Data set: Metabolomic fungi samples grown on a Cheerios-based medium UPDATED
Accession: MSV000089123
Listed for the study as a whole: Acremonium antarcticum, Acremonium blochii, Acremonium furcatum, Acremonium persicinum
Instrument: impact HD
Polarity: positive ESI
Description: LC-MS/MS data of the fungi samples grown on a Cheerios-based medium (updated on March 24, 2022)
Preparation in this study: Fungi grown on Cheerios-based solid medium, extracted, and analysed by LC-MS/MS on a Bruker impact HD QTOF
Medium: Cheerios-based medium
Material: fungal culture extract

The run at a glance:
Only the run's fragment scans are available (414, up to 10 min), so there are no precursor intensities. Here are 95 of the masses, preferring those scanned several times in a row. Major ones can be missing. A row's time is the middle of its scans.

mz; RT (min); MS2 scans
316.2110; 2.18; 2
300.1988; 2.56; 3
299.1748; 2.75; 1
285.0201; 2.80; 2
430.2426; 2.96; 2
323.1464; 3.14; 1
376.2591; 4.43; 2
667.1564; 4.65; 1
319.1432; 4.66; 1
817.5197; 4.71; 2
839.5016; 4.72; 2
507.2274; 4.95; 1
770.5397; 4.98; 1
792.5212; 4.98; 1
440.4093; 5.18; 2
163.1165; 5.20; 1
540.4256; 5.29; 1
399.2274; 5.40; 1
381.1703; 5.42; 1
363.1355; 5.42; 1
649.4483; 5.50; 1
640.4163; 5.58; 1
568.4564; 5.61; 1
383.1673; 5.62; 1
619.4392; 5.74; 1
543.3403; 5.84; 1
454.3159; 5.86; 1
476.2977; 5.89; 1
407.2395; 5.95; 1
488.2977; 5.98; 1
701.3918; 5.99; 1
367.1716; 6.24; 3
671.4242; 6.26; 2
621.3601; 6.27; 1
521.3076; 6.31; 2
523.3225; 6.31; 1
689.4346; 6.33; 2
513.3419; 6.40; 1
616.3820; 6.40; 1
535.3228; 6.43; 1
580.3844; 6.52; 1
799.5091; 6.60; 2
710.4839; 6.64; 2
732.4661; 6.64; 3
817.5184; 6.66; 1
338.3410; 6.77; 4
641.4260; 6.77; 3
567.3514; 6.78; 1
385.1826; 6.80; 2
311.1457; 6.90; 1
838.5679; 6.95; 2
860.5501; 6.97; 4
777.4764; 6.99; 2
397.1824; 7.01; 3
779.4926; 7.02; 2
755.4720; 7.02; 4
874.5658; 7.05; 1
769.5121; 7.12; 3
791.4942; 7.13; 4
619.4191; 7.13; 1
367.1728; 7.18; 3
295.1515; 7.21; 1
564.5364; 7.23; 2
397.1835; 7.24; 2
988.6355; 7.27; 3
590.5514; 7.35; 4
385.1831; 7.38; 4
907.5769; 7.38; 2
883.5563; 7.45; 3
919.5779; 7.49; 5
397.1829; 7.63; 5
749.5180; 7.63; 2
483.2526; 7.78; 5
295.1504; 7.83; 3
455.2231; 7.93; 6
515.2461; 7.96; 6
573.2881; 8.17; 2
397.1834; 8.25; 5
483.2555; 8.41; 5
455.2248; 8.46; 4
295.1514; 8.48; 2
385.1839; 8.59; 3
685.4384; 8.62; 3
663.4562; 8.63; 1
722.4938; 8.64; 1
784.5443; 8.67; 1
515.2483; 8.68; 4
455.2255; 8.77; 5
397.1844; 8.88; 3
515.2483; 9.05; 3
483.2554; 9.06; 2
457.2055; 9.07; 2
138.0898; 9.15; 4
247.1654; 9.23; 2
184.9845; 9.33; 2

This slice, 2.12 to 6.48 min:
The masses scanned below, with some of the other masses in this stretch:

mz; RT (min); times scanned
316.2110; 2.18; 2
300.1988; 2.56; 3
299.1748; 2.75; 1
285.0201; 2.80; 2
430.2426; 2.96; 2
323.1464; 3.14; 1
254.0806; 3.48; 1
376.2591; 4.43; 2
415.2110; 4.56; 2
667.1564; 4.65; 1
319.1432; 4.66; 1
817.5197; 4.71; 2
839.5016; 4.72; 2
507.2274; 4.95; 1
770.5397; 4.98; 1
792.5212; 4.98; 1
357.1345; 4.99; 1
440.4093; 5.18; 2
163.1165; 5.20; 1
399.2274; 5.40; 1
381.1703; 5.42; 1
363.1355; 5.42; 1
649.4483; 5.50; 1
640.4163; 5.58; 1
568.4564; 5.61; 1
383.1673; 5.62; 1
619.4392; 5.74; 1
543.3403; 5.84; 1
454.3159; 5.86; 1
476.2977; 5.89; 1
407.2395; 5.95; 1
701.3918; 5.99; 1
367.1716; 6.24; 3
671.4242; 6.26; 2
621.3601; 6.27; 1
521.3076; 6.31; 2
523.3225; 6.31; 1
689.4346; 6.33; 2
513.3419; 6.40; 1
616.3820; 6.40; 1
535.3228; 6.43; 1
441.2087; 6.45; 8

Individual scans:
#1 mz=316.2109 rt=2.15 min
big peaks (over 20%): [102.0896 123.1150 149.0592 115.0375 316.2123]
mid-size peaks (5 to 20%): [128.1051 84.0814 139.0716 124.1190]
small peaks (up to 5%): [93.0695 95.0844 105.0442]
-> Tentative composition C16H30NO5+. A better scan would help confirm this.

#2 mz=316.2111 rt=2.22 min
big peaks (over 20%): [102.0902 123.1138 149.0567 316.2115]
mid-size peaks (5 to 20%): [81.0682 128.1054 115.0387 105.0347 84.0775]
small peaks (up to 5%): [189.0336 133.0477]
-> C16H30NO5+; most likely C16H29NO5 as [M+H]+. No structure assigned. A better scan would help confirm this. (p = 0.85).
Peak assignments:
  102.0902: C5H12NO+
  115.0387: C5H7O3+
  316.2115: C16H30NO5+ precursor
Chance of each structure for C16H29NO5 [M+H]+:
  COC(=O)CCC(=O)OCCN1C(C)(C)CC(O)CC1(C)C 9%
  CC1(C)CC(OC(=O)CCCC(=O)O)CC(C)(C)N1CCO (in silico) 3%
  not listed 88%

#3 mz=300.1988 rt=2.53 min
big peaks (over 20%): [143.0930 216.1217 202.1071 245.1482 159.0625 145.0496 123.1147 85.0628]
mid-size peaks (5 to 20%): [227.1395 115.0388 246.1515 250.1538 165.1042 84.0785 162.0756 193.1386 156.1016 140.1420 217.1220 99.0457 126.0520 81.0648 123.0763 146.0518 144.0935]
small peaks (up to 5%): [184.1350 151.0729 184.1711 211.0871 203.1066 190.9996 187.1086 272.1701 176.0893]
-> Low-mass fragments fit 140.1420 C9H18N+.

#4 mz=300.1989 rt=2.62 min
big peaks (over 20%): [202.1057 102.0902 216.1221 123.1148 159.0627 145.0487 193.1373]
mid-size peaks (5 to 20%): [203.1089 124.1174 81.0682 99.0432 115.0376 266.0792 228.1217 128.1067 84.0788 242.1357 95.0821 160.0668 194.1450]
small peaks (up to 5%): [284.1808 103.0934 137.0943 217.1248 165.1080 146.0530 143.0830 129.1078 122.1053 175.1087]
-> Probably not a sample metabolite as such: magnesium adduct ion, MgC12H31NO4Na+. (p = 0.56)

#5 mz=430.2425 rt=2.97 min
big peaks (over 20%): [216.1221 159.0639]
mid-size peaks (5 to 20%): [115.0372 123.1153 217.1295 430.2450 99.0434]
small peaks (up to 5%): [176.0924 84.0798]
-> [M+H]+ of C21H35NO8, probably COC(=O)CCC(=O)OCCN1C(C)(C)CC(OC(=O)CCC(=O)OC)CC1(C)C. (p = 0.78). Class: Carboxylic acids and derivatives.
Peak assignments:
  99.0434: C5H7O2+
  159.0639: C7H11O4+
  176.0924: C7H14NO4+
  216.1221: C10H18NO4+
  430.2450: C21H36NO8+ precursor
Chance of each structure for C21H35NO8 [M+H]+:
  COC(=O)CCC(=O)OCCN1C(C)(C)CC(OC(=O)CCC(=O)OC)CC1(C)C 78%
  not listed 22%

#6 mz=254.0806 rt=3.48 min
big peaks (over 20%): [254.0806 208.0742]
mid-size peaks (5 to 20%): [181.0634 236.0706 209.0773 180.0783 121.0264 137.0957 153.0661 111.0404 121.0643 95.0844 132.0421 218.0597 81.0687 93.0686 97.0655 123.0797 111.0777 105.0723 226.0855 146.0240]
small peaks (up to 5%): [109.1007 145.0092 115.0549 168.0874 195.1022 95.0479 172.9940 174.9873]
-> C15H12NO3+; most likely C15H11NO3 as [M+H]+. No structure assigned.

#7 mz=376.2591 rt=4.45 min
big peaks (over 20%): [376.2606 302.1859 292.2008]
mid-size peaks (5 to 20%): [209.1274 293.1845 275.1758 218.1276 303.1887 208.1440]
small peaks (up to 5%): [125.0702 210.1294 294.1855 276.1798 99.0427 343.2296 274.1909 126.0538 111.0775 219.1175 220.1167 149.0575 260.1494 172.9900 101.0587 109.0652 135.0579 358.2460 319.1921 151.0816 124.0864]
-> [M+H]+ of C21H33N3O3; best candidate, uncertain: CC(C)(C)C(=O)Nc1cc(NC(=O)C(C)(C)C)cc(NC(=O)C(C)(C)C)c1. (p = 0.70). Class: Benzene and substituted derivatives.
Peak assignments:
  125.0702: C6H9N2O+
  126.0538: C6H8NO2+
  208.1440: C11H18N3O+
  209.1274: C11H17N2O2+
  218.1276: C12H16N3O+
  274.1909: C16H24N3O+
  275.1758: C16H23N2O2+
  292.2008: C16H26N3O2+
  293.1845: C16H25N2O3+
  302.1859: C17H24N3O2+
  376.2606: C21H34N3O3+ precursor
Chance of each structure for C21H33N3O3 [M+H]+:
  CC(C)(C)C(=O)Nc1cc(NC(=O)C(C)(C)C)cc(NC(=O)C(C)(C)C)c1 70%
  not listed 30%

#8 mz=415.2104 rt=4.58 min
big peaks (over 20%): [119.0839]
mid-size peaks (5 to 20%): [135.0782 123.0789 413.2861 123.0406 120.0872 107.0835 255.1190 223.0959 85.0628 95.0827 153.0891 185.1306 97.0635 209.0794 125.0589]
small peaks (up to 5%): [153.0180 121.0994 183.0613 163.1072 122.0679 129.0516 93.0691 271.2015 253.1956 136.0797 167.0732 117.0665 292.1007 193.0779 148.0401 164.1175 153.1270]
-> Tentative composition C24H31O6+. A better scan would help confirm this. Some main peaks are unassigned, so the spectrum may be mixed.

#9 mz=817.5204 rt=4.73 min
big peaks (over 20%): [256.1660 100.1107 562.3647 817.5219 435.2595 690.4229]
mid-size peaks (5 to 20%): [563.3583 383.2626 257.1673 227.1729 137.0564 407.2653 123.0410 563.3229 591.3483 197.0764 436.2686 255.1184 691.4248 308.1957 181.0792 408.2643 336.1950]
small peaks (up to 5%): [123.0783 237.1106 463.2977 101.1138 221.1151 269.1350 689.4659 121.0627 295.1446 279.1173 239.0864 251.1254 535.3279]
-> Tentative composition C41H69N8O9+. (p = 0.66).
Peak assignments:
  100.1107: C6H14N+
  227.1729: C8H19N8+
  256.1660: C12H22N3O3+
  308.1957: C16H26N3O3+
  336.1950: C22H26NO2+
  408.2643: C25H34N3O2+
  690.4229: C39H56N5O6+
  817.5219: C41H69N8O9+ precursor

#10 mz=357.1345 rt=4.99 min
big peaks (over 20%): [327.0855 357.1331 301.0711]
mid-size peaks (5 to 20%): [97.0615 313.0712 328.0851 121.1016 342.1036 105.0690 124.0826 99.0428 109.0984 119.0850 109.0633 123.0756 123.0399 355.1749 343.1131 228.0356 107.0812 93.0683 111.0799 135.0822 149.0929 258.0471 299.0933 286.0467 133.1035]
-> C20H21O6+; most likely C20H20O6 as [M+H]+. No structure assigned. (p = 0.80).
Peak assignments:
  99.0428: C5H7O2+
  105.0690: C8H9+
  111.0799: C7H11O+
  119.0850: C9H11+
  121.1016: C9H13+
  301.0711: C16H13O6+
  313.0712: C17H13O6+
  327.0855: C18H15O6+
  357.1331: C20H21O6+ precursor

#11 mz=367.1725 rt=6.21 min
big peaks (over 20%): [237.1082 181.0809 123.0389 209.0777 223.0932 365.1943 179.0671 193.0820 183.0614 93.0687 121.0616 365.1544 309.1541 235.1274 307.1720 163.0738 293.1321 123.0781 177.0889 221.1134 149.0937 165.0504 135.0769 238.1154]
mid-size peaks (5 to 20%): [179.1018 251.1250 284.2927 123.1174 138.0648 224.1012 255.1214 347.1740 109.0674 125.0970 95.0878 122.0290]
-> Tentative composition C19H27O7+. A better scan would help confirm this. Some main peaks are unassigned, so the spectrum may be mixed.

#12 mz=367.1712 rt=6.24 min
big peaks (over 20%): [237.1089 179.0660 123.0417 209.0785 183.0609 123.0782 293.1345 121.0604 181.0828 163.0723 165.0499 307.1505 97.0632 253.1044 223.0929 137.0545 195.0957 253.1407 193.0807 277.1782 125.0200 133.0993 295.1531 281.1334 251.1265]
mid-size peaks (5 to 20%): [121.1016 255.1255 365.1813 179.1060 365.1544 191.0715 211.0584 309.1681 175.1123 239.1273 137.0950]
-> Tentative composition C17H28NaO7+. The call may need more than this one scan. (p = 0.65).
Peak assignments:
  97.0632: C4H10NaO+
  121.1016: C9H13+
  123.0782: C6H12NaO+
  125.0200: C4H6NaO3+
  137.0950: C9H13O+
  163.0723: C8H12NaO2+
  175.1123: C12H15O+
  179.1060: C11H15O2+
  223.0929: C10H16NaO4+
  239.1273: C13H19O4+
  253.1044: C11H18NaO5+
  253.1407: C12H22NaO4+
  281.1334: C13H22NaO5+
  293.1345: C14H22NaO5+
  307.1505: C15H24NaO5+

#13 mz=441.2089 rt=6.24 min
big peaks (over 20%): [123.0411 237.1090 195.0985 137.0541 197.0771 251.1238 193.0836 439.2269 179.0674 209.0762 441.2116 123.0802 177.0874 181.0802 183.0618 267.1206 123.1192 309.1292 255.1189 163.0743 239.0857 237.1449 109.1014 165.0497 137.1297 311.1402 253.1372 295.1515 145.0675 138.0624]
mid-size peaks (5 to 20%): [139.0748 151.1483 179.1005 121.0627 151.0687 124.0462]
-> C20H34NaO9+; most likely C20H34O9 as [M+Na]+. No structure assigned. A better scan would help confirm this. (p = 0.80).
Peak assignments:
  109.1014: C8H13+
  121.0627: C6H10NaO+
  123.0802: C8H11O+
  139.0748: C8H11O2+
  151.1483: C11H19+
  163.0743: C10H11O2+
  177.0874: C9H14NaO2+
  179.0674: C8H12NaO3+
  183.0618: C7H12NaO4+
  193.0836: C9H14NaO3+
  197.0771: C8H14NaO4+
  237.1449: C12H22NaO3+
  251.1238: C12H20NaO4+
  295.1515: C14H24NaO5+
  309.1292: C14H22NaO6+
  441.2116: C20H34NaO9+ precursor

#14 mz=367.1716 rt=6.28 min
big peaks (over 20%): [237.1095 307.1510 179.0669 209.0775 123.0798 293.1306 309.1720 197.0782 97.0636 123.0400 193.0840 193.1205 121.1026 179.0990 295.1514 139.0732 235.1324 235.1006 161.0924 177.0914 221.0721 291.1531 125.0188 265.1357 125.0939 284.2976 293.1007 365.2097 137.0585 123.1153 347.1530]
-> Tentative composition C17H28NaO7+. The call may need more than this one scan. (p = 0.63).
Peak assignments:
  97.0636: C6H9O+
  123.0798: C8H11O+
  125.0939: C6H14NaO+
  139.0732: C6H12NaO2+
  161.0924: C9H14NaO+
  177.0914: C11H13O2+
  179.0669: C8H12NaO3+
  197.0782: C8H14NaO4+
  235.1324: C14H19O3+
  293.1007: C13H18NaO6+
  307.1510: C15H24NaO5+

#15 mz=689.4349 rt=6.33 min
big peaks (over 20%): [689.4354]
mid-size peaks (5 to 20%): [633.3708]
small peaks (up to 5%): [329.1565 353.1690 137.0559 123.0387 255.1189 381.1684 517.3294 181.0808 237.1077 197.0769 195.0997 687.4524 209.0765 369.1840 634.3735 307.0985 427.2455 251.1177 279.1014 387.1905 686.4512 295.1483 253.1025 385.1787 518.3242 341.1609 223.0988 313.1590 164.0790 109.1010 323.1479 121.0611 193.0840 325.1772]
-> Precursor loses C4H8 to 633.3708. Low-mass fragments fit 109.1010 C8H13+.

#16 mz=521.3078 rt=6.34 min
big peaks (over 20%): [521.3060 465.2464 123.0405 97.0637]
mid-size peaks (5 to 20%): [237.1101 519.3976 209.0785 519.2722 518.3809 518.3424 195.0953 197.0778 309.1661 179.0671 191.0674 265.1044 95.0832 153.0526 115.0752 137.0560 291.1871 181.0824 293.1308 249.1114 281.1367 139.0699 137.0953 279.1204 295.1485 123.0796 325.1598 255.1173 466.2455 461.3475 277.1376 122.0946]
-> C27H46NaO8+; most likely C27H46O8 as [M+Na]+. No structure assigned. A better scan would help confirm this. (p = 0.79).
Peak assignments:
  97.0637: C6H9O+
  115.0752: C6H11O2+
  123.0796: C8H11O+
  137.0953: C9H13O+
  153.0526: C6H10NaO3+
  179.0671: C8H12NaO3+
  191.0674: C9H12NaO3+
  197.0778: C8H14NaO4+
  249.1114: C14H17O4+
  309.1661: C15H26NaO5+
  325.1598: C15H26NaO6+
  465.2464: C23H38NaO8+
  521.3060: C27H46NaO8+ precursor

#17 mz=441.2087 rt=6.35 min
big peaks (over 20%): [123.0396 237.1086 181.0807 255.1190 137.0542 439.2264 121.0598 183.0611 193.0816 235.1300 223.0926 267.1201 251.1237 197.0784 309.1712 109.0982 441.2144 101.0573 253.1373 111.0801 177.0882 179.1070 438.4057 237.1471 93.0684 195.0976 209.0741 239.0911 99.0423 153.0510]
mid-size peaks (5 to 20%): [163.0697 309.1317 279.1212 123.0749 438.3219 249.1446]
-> C20H34NaO9+; most likely C20H34O9 as [M+Na]+. No structure assigned. A better scan would help confirm this. (p = 0.81).
Peak assignments:
  99.0423: C3H8NaO2+
  111.0801: C7H11O+
  153.0510: C6H10NaO3+
  177.0882: C9H14NaO2+
  179.1070: C11H15O2+
  183.0611: C7H12NaO4+
  197.0784: C8H14NaO4+
  223.0926: C10H16NaO4+
  235.1300: C12H20NaO3+
  239.0911: C12H15O5+
  249.1446: C13H22NaO3+
  251.1237: C12H20NaO4+
  279.1212: C13H20NaO5+
  309.1317: C14H22NaO6+
  309.1712: C17H25O5+

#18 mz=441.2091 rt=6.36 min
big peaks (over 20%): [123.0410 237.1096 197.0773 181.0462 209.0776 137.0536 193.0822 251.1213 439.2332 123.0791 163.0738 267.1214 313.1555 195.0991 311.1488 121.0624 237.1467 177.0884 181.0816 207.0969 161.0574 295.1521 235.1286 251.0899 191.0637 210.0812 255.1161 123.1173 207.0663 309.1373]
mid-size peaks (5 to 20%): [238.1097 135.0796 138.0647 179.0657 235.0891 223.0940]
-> C20H34NaO9+; most likely C20H34O9 as [M+Na]+. No structure assigned. A better scan would help confirm this. (p = 0.80).
Peak assignments:
  121.0624: C6H10NaO+
  123.0791: C8H11O+
  123.1173: C9H15+
  135.0796: C9H11O+
  161.0574: C8H10NaO2+
  177.0884: C9H14NaO2+
  181.0462: C7H10NaO4+
  193.0822: C9H14NaO3+
  197.0773: C8H14NaO4+
  207.0663: C11H11O4+
  223.0940: C10H16NaO4+
  235.1286: C12H20NaO3+
  251.0899: C11H16NaO5+
  295.1521: C14H24NaO5+
  311.1488: C16H23O6+

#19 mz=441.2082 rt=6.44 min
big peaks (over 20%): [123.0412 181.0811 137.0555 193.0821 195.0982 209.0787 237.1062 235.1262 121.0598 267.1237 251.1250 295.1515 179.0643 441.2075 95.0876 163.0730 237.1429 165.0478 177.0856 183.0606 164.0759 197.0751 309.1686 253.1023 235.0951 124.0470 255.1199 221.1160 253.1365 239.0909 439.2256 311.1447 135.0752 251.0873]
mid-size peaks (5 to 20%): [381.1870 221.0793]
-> C20H34NaO9+; most likely C20H34O9 as [M+Na]+. No structure assigned. A better scan would help confirm this. (p = 0.81).
Peak assignments:
  163.0730: C8H12NaO2+
  193.0821: C9H14NaO3+
  239.0909: C12H15O5+
  251.0873: C11H16NaO5+
  251.1250: C12H20NaO4+
  253.1023: C11H18NaO5+
  267.1237: C14H19O5+
  295.1515: C14H24NaO5+
  311.1447: C14H24NaO6+
  381.1870: C18H30NaO7+
  441.2075: C20H34NaO9+ precursor

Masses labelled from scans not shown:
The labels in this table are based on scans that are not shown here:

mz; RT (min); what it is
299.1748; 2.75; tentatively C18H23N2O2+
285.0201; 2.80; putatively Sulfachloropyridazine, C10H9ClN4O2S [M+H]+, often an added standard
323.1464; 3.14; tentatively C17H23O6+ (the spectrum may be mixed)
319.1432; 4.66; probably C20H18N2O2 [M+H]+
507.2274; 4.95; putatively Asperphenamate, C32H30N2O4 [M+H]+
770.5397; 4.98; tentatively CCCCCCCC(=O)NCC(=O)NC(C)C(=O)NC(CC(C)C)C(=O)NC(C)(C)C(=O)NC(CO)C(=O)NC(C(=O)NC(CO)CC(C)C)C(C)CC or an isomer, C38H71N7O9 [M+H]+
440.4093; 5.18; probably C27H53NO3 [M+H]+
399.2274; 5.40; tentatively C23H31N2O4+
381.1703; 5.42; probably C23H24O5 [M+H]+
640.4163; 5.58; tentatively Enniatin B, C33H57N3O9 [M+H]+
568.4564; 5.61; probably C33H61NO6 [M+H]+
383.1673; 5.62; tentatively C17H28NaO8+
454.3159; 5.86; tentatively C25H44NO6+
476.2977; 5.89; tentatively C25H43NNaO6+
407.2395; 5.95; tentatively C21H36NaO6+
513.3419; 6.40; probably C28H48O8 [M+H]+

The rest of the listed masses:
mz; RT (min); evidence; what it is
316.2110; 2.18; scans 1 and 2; probably C16H29NO5 [M+H]+
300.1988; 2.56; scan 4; probably a magnesium adduct ion
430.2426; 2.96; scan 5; likely COC(=O)CCC(=O)OCCN1C(C)(C)CC(OC(=O)CCC(=O)OC)CC1(C)C, C21H35NO8 [M+H]+, usually a lab contaminant
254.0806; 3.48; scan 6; probably C15H11NO3 [M+H]+
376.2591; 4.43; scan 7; tentatively CC(C)(C)C(=O)Nc1cc(NC(=O)C(C)(C)C)cc(NC(=O)C(C)(C)C)c1, C21H33N3O3 [M+H]+, usually a lab contaminant
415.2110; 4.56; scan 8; tentatively C24H31O6+ (the spectrum may be mixed)
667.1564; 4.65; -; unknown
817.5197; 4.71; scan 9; tentatively C41H69N8O9+
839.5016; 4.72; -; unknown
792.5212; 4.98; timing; probably [M+Na]+ of the molecule that gives 770.5397 (C38H71N7O9)
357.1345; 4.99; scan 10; probably C20H20O6 [M+H]+
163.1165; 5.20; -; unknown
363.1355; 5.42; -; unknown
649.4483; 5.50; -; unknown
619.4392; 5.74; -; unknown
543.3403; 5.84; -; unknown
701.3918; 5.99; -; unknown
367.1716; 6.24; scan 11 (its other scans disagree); tentatively C19H27O7+ (the spectrum may be mixed)
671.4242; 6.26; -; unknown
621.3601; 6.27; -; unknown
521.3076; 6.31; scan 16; probably C27H46O8 [M+Na]+
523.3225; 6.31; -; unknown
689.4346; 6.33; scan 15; unknown
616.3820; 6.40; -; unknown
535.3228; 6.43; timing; probably [M+Na]+ of the molecule that gives 513.3419 (C28H48O8)
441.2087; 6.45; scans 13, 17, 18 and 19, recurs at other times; probably C20H34O9 [M+Na]+ (perhaps background, or a peak's tail)

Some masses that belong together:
- At 4.98 min, 2 masses probably come from one molecule, tentatively CCCCCCCC(=O)NCC(=O)NC(C)C(=O)NC(CC(C)C)C(=O)NC(C)(C)C(=O)NC(CO)C(=O)NC(C(=O)NC(CO)CC(C)C)C(C)CC or an isomer (C38H71N7O9): 770.5397 [M+H]+ and 792.5212 [M+Na]+.
- At 6.40 min, 2 masses probably come from one molecule, C28H48O8: 513.3419 [M+H]+ and 535.3228 [M+Na]+.